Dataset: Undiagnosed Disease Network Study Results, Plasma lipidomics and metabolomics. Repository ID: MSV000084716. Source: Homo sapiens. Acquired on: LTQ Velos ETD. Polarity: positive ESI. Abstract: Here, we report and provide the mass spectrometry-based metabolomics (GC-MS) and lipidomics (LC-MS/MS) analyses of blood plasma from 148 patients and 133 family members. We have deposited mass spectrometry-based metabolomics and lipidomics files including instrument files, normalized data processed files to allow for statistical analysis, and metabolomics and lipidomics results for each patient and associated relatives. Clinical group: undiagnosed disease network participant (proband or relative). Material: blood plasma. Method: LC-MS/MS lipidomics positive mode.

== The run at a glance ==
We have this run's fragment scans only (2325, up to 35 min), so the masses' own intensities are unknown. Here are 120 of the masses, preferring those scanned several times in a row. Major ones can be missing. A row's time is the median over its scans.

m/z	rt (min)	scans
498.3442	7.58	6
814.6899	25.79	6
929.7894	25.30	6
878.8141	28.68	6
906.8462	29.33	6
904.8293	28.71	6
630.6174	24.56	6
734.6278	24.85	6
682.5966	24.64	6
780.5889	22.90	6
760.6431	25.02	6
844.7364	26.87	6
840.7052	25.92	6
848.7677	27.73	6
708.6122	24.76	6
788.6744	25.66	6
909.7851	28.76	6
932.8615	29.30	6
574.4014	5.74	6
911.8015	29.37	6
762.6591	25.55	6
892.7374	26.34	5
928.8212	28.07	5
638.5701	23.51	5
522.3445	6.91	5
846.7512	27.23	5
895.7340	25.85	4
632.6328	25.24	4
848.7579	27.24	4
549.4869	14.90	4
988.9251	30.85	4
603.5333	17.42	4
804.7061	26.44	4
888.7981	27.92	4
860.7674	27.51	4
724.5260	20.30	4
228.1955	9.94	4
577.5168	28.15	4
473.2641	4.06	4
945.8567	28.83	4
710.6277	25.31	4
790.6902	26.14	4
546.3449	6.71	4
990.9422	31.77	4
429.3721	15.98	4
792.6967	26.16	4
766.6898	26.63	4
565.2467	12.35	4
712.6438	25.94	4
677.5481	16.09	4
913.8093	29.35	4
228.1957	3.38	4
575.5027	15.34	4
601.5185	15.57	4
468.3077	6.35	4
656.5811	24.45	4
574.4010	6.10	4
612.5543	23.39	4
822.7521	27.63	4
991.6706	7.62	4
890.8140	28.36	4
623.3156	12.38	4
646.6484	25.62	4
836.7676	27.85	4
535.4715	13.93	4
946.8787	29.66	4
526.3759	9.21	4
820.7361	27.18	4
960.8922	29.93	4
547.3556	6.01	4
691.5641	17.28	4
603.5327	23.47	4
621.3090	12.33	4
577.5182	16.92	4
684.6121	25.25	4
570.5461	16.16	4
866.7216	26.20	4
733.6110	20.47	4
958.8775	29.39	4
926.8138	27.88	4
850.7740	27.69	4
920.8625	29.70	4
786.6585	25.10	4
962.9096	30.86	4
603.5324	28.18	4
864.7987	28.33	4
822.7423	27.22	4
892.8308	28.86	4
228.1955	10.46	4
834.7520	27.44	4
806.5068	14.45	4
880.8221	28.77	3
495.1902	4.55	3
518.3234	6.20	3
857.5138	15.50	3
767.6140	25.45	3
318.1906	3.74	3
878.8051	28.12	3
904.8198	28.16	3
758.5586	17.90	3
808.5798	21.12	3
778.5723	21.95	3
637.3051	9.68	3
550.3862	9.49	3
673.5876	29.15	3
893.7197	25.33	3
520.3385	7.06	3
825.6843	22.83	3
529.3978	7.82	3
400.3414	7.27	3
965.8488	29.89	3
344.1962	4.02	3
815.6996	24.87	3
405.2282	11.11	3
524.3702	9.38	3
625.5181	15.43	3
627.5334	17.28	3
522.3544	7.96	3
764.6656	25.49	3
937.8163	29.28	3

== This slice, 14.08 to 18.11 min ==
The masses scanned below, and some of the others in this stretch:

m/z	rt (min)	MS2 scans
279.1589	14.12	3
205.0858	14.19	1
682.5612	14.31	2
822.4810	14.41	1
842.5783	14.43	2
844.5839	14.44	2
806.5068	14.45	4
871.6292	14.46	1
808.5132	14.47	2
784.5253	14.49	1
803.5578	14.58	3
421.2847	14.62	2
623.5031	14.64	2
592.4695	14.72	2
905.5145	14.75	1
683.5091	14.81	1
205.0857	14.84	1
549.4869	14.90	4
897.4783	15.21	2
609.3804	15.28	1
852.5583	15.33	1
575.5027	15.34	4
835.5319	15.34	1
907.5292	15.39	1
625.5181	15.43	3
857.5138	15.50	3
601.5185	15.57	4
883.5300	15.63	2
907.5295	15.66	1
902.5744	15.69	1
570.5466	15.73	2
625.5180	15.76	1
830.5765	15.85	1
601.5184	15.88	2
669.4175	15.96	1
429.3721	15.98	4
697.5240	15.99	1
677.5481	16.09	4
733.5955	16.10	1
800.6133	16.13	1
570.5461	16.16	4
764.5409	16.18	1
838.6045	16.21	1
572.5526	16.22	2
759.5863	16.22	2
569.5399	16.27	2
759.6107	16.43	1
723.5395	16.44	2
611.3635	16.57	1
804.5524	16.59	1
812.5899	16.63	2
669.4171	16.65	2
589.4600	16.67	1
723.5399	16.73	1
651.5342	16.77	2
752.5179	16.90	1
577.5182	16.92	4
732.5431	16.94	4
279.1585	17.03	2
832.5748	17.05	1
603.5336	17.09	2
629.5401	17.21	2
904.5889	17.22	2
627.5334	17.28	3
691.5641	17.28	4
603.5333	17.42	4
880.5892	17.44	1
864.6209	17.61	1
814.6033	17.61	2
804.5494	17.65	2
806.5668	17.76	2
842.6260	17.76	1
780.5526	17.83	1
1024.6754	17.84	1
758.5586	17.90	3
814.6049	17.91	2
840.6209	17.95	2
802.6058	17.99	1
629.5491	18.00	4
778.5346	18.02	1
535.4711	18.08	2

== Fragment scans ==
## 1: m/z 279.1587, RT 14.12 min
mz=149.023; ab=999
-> Ion C16H23O4+, likely [M+H]+ of C16H22O4; structure open. (p = 0.75). Class: Benzene and substituted derivatives.
Candidates for C16H22O4 [M+H]+, with the chance of each: Dibutyl phthalate, CCCCOC(=O)c1ccccc1C(=O)OCCCC (0.29); Diisobutyl phthalate, CC(C)COC(=O)c1ccccc1C(=O)OCC(C)C (0.08); Octyl hydrogen phthalate, CCCCCCCCOC(=O)c1ccccc1C(=O)O (0.06); none of these (0.57)

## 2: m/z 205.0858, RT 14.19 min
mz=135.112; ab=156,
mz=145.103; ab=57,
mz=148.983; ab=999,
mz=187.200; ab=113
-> Tentative composition C12H13O3+. A better scan would help confirm this. Some main peaks are unassigned, so the spectrum may be mixed.

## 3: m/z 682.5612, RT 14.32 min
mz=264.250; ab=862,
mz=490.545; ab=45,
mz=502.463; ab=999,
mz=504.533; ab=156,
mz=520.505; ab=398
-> The ion is C40H76NO7+. A better scan would help confirm this.

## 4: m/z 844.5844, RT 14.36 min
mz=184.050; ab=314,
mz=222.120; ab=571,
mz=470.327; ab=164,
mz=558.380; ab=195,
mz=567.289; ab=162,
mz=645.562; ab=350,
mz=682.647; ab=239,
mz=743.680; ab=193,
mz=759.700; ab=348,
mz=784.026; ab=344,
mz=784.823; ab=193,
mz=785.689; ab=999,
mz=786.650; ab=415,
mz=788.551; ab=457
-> Tentative composition C49H83NO8P+. A better scan would help confirm this. Some main peaks are unassigned, so the spectrum may be mixed.

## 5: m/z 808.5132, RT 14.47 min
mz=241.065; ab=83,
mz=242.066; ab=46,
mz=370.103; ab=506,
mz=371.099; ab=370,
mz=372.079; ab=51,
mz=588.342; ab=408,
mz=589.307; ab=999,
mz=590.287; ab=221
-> Tentative composition C48H69N3NaO6+. What was isolated is the M+2 isotope of that ion. (p = 0.73)

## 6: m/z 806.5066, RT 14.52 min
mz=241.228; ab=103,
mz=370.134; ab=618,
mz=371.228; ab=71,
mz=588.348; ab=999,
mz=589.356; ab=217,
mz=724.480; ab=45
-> Tentative composition C48H69N3NaO6+. A better scan would help confirm this.

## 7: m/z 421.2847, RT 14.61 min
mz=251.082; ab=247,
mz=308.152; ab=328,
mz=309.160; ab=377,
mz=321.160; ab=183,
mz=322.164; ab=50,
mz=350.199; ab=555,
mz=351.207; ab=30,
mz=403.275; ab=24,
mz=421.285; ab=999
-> Ion C27H37N2O2+, likely [M+H]+ of C27H36N2O2; structure open. (p = 1.00). Class: Anthracenes.
Candidates for C27H36N2O2 [M+H]+, with the chance of each: CCCCCCCCNc1ccc(NCCCCC)c2c1C(=O)c1ccccc1C2=O (in silico) (0.14); 1-(2-ethylhexylamino)-4-(pentylamino)anthracene-9,10-dione, CCCCCNc1ccc(NCC(CC)CCCC)c2c1C(=O)c1ccccc1C2=O (0.06); CCCCC(CC)CNc1ccc(NCCC(C)C)c2c1C(=O)c1ccccc1C2=O (0.04); none of these (0.76)

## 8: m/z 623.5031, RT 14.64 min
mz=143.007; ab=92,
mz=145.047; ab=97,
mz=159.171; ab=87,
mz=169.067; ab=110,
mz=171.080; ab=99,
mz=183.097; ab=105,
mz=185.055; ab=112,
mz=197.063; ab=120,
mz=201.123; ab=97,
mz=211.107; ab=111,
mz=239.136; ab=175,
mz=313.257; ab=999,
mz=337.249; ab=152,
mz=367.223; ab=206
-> The ion is C41H67O4+. A better scan would help confirm this. Some main peaks are unassigned, so the spectrum may be mixed.

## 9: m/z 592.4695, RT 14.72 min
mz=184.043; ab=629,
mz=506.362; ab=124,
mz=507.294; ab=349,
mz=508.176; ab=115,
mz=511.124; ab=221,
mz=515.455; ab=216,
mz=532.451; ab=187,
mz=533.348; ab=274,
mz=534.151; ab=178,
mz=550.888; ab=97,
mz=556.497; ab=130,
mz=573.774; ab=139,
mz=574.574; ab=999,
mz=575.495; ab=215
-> Neutral losses: C2H4O2 to 532.451. The ion is C32H67NO6P+. A better scan would help confirm this.

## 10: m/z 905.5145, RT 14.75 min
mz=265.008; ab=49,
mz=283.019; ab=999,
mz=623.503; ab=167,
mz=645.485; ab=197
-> Lipid PI 38:6 (C47H79O13P, [M+Na]+); chains and positions are not fixed. (p = 0.98)

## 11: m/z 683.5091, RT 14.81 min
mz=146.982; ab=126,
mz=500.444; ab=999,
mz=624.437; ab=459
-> Fragments: 624.437 C33H64NNaO6P+, 146.982 C2H5NaO4P+. Ion C36H73N2NaO6P+, likely [M+Na]+ of C36H73N2O6P; structure open. (p = 0.97) Class: Sphingolipids.

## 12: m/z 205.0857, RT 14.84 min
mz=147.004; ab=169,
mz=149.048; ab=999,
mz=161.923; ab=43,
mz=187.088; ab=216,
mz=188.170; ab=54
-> Tentative composition C12H13O3+. A better scan would help confirm this. Some main peaks are unassigned, so the spectrum may be mixed.

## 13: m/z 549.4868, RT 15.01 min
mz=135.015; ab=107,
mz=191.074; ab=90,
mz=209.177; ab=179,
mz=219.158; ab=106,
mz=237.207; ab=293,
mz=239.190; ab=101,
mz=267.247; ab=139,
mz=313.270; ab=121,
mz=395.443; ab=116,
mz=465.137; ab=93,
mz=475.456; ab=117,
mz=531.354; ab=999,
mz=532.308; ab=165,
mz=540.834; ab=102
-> The ion is C35H65O4+. A better scan would help confirm this. Some main peaks are unassigned, so the spectrum may be mixed.

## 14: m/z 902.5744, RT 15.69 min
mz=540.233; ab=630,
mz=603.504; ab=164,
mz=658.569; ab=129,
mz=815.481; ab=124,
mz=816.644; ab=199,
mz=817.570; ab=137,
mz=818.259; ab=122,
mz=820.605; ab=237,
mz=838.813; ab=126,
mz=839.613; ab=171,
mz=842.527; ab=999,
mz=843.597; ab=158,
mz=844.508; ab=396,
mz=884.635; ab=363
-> Lipid PI 38:5 (C47H81O13P, [M+NH4]+); chains and positions are not fixed. Another ion of the same compound would help confirm this. (p = 0.91)

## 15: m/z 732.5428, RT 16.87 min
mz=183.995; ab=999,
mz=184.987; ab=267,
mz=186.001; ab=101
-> Tentative composition C40H77NO8P+. What was isolated is the M+2 isotope of that ion. (p = 0.66)

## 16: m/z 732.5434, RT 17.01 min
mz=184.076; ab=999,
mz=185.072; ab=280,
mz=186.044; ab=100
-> Tentative composition C40H77NO8P+. What was isolated is the M+2 isotope of that ion. (p = 0.56)

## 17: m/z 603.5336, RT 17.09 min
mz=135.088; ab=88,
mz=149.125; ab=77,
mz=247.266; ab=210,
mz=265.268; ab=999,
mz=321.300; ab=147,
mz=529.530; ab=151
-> Tentative composition C39H71O4+. A better scan would help confirm this. Some main peaks are unassigned, so the spectrum may be mixed.

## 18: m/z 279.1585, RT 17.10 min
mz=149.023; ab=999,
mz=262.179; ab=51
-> Ion C16H23O4+, likely [M+H]+ of C16H22O4; structure open. (p = 0.88). Class: Benzene and substituted derivatives.
Candidates for C16H22O4 [M+H]+, with the chance of each: Diisobutyl phthalate, CC(C)COC(=O)c1ccccc1C(=O)OCC(C)C (0.29); Dibutyl phthalate, CCCCOC(=O)c1ccccc1C(=O)OCCCC (0.07); Octyl hydrogen phthalate, CCCCCCCCOC(=O)c1ccccc1C(=O)O (0.05); none of these (0.59)

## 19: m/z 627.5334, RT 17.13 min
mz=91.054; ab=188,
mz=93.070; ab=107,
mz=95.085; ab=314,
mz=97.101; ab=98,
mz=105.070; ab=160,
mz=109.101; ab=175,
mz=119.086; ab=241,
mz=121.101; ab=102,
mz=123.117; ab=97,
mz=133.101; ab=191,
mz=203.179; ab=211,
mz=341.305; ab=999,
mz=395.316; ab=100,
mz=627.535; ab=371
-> Tentative composition C41H71O4+.

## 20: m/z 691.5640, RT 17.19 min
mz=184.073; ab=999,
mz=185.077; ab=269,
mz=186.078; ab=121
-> Reads as inorganic or metal-containing ion. A better scan would help confirm this. (p = 0.73)

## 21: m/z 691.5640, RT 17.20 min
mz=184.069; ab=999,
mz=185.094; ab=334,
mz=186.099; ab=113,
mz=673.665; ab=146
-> Reads as inorganic or metal-containing ion. A better scan would help confirm this. (p = 0.70)

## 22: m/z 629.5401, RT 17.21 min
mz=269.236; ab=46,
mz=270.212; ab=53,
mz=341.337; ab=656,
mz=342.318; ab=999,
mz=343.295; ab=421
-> Tentative composition C41H71O4+. What was isolated is the M+2 isotope of that ion.

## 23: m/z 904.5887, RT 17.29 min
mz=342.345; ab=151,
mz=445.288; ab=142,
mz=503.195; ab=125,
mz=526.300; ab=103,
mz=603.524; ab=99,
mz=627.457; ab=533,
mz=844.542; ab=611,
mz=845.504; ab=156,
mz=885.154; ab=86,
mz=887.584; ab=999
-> Tentative composition C47H87NO13P+. A better scan would help confirm this. (p = 0.72)

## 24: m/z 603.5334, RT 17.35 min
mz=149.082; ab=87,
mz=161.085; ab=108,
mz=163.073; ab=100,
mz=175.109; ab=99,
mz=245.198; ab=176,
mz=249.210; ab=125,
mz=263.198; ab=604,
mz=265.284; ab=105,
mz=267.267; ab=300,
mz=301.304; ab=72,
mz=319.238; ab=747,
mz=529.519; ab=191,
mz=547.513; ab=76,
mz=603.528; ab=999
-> No confident formula. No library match.

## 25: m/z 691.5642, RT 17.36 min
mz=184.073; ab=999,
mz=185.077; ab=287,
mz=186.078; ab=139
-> Tentative composition C38H78N2O6P+. What was isolated is the M+2 isotope of that ion. (p = 0.73)

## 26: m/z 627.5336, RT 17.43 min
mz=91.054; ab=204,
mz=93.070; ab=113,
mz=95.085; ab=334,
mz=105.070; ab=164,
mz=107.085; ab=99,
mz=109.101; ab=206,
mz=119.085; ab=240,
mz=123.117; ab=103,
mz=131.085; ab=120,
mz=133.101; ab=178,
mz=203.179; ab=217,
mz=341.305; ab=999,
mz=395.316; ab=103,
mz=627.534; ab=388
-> Tentative composition C41H71O4+.

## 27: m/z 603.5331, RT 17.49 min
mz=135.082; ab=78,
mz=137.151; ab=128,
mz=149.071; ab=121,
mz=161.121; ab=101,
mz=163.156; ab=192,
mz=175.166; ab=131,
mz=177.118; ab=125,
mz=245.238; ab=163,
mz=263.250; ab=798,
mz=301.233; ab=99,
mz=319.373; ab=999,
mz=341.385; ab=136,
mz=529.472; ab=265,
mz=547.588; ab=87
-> The ion is C39H71O4+. A better scan would help confirm this. Some main peaks are unassigned, so the spectrum may be mixed.

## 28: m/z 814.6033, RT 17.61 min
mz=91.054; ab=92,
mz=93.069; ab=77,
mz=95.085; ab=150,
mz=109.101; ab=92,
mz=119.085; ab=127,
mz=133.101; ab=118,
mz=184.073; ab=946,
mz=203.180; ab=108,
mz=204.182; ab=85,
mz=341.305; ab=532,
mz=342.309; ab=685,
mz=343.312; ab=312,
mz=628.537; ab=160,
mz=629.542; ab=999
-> Low-mass fragments fit 133.101 C10H13+, 119.085 C9H11+, 109.101 C8H13+, 95.085 C7H11+, 91.054 C7H7+. No confident formula. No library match.

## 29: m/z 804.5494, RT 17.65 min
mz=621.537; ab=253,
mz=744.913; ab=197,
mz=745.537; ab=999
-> Tentative composition C44H80NNaO8P+. (p = 0.55)

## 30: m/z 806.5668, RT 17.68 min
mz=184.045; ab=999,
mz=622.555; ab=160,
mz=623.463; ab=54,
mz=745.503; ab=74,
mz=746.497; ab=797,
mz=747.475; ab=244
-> Tentative composition C46H81NO8P+. A better scan would help confirm this.

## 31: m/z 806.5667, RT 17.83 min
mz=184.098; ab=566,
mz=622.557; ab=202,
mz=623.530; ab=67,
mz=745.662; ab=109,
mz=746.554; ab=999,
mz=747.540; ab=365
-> Tentative composition C46H81NO8P+.

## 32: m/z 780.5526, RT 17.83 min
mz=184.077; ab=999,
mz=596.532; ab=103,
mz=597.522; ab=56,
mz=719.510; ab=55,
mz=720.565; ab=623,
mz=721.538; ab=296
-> Tentative composition C44H79NO8P+.

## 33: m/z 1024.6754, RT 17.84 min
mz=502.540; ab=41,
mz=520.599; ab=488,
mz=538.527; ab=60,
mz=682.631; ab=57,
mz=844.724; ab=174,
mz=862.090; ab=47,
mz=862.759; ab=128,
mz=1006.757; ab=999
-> Tentative composition C52H98NO18+. A better scan would help confirm this. Some main peaks are unassigned, so the spectrum may be mixed.

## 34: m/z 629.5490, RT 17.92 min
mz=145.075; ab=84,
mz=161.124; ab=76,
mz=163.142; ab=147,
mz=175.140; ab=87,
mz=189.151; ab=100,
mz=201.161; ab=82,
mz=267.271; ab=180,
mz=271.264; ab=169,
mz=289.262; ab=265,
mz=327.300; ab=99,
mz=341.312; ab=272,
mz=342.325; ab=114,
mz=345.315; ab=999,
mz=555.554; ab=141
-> Assigned product ions: 345.315 C24H41O+, 271.264 C17H35O2+. Tentative composition C41H73O4+. (p = 0.68)

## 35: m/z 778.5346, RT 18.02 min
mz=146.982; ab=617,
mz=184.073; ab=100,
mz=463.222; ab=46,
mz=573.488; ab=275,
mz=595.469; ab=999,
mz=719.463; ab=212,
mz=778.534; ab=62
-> Neutral losses: C3H9N to 719.463. Tentative composition C42H78NNaO8P+. (p = 0.51) Class: Glycerophospholipids.

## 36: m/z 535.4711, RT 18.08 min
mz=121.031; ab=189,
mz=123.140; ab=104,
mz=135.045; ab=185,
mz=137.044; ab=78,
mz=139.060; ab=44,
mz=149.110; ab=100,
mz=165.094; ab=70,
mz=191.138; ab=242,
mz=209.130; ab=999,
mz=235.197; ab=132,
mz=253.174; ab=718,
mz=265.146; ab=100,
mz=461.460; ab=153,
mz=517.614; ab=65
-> The ion is C34H63O4+. A better scan would help confirm this. Some main peaks are unassigned, so the spectrum may be mixed.

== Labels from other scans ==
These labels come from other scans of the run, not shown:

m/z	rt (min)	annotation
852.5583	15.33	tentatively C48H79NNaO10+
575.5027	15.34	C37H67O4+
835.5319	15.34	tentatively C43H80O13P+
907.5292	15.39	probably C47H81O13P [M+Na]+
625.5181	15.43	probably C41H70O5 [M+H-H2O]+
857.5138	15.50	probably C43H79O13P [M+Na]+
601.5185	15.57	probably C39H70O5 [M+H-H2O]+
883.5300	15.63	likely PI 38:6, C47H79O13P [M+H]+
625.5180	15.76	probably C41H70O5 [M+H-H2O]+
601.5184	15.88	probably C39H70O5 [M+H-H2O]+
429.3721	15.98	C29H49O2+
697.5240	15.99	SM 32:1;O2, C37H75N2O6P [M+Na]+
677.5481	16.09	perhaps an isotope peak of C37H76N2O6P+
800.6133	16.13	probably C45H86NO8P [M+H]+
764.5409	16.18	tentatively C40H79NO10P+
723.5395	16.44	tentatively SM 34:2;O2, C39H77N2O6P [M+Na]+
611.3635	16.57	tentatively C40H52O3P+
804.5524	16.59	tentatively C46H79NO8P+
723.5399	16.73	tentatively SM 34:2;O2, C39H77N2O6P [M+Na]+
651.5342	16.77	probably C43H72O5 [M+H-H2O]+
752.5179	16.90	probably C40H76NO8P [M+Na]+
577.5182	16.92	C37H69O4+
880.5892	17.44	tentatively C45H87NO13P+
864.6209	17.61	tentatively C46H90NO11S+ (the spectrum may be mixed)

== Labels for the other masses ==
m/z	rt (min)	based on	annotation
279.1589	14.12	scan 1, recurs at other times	probably C16H22O4 [M+H]+ (perhaps background, or a peak's tail)
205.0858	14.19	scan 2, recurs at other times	tentatively C12H13O3+ (the spectrum may be mixed) (perhaps background, or a peak's tail)
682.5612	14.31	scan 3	probably C40H76NO7+
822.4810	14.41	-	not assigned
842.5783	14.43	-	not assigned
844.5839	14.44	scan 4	tentatively C49H83NO8P+ (the spectrum may be mixed)
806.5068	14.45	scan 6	tentatively C48H69N3NaO6+
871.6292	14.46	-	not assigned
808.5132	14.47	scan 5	perhaps an isotope peak of C48H69N3NaO6+
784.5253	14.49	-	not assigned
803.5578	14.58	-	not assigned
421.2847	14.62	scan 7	probably C27H36N2O2 [M+H]+
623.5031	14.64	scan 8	probably C41H67O4+ (the spectrum may be mixed)
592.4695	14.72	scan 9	probably C32H67NO6P+
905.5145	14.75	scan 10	PI 38:6, C47H79O13P [M+Na]+
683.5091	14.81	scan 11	probably C36H73N2O6P [M+Na]+
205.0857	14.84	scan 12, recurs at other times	tentatively C12H13O3+ (the spectrum may be mixed) (perhaps background, or a peak's tail)
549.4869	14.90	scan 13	probably C35H65O4+ (the spectrum may be mixed)
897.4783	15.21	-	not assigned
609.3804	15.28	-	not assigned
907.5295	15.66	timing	probably [M+Na]+ of the molecule that gives 902.5744 (likely PI 38:5)
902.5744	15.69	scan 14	likely PI 38:5, C47H81O13P [M+NH4]+
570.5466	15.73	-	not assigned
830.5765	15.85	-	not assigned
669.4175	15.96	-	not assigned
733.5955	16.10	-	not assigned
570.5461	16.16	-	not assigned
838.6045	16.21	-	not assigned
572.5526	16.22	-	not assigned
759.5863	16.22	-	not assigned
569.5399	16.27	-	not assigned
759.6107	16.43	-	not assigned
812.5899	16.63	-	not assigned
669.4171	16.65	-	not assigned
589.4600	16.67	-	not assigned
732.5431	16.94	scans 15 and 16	perhaps an isotope peak of C40H77NO8P+
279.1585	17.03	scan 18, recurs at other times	probably C16H22O4 [M+H]+ (perhaps background, or a peak's tail)
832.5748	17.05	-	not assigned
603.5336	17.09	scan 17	tentatively C39H71O4+ (the spectrum may be mixed)
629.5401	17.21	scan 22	perhaps an isotope peak of C41H71O4+
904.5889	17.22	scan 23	tentatively C47H87NO13P+
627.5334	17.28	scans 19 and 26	tentatively C41H71O4+
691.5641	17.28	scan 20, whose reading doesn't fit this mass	not assigned
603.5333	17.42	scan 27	probably C39H71O4+ (the spectrum may be mixed)
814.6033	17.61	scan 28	not assigned
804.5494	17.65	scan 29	tentatively C44H80NNaO8P+
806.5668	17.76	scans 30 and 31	tentatively C46H81NO8P+
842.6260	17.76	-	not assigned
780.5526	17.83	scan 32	tentatively C44H79NO8P+
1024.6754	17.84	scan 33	tentatively C52H98NO18+ (the spectrum may be mixed)
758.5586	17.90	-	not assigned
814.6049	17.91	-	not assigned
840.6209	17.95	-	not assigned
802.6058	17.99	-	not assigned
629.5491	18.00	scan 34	tentatively C41H73O4+
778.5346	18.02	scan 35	tentatively C42H78NNaO8P+
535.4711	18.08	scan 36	probably C34H63O4+ (the spectrum may be mixed)

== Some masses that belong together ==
- At 15.69 min, 2 masses probably come from one molecule, likely PI 38:5 (C47H81O13P): 902.5744 [M+NH4]+ and 907.5295 [M+Na]+.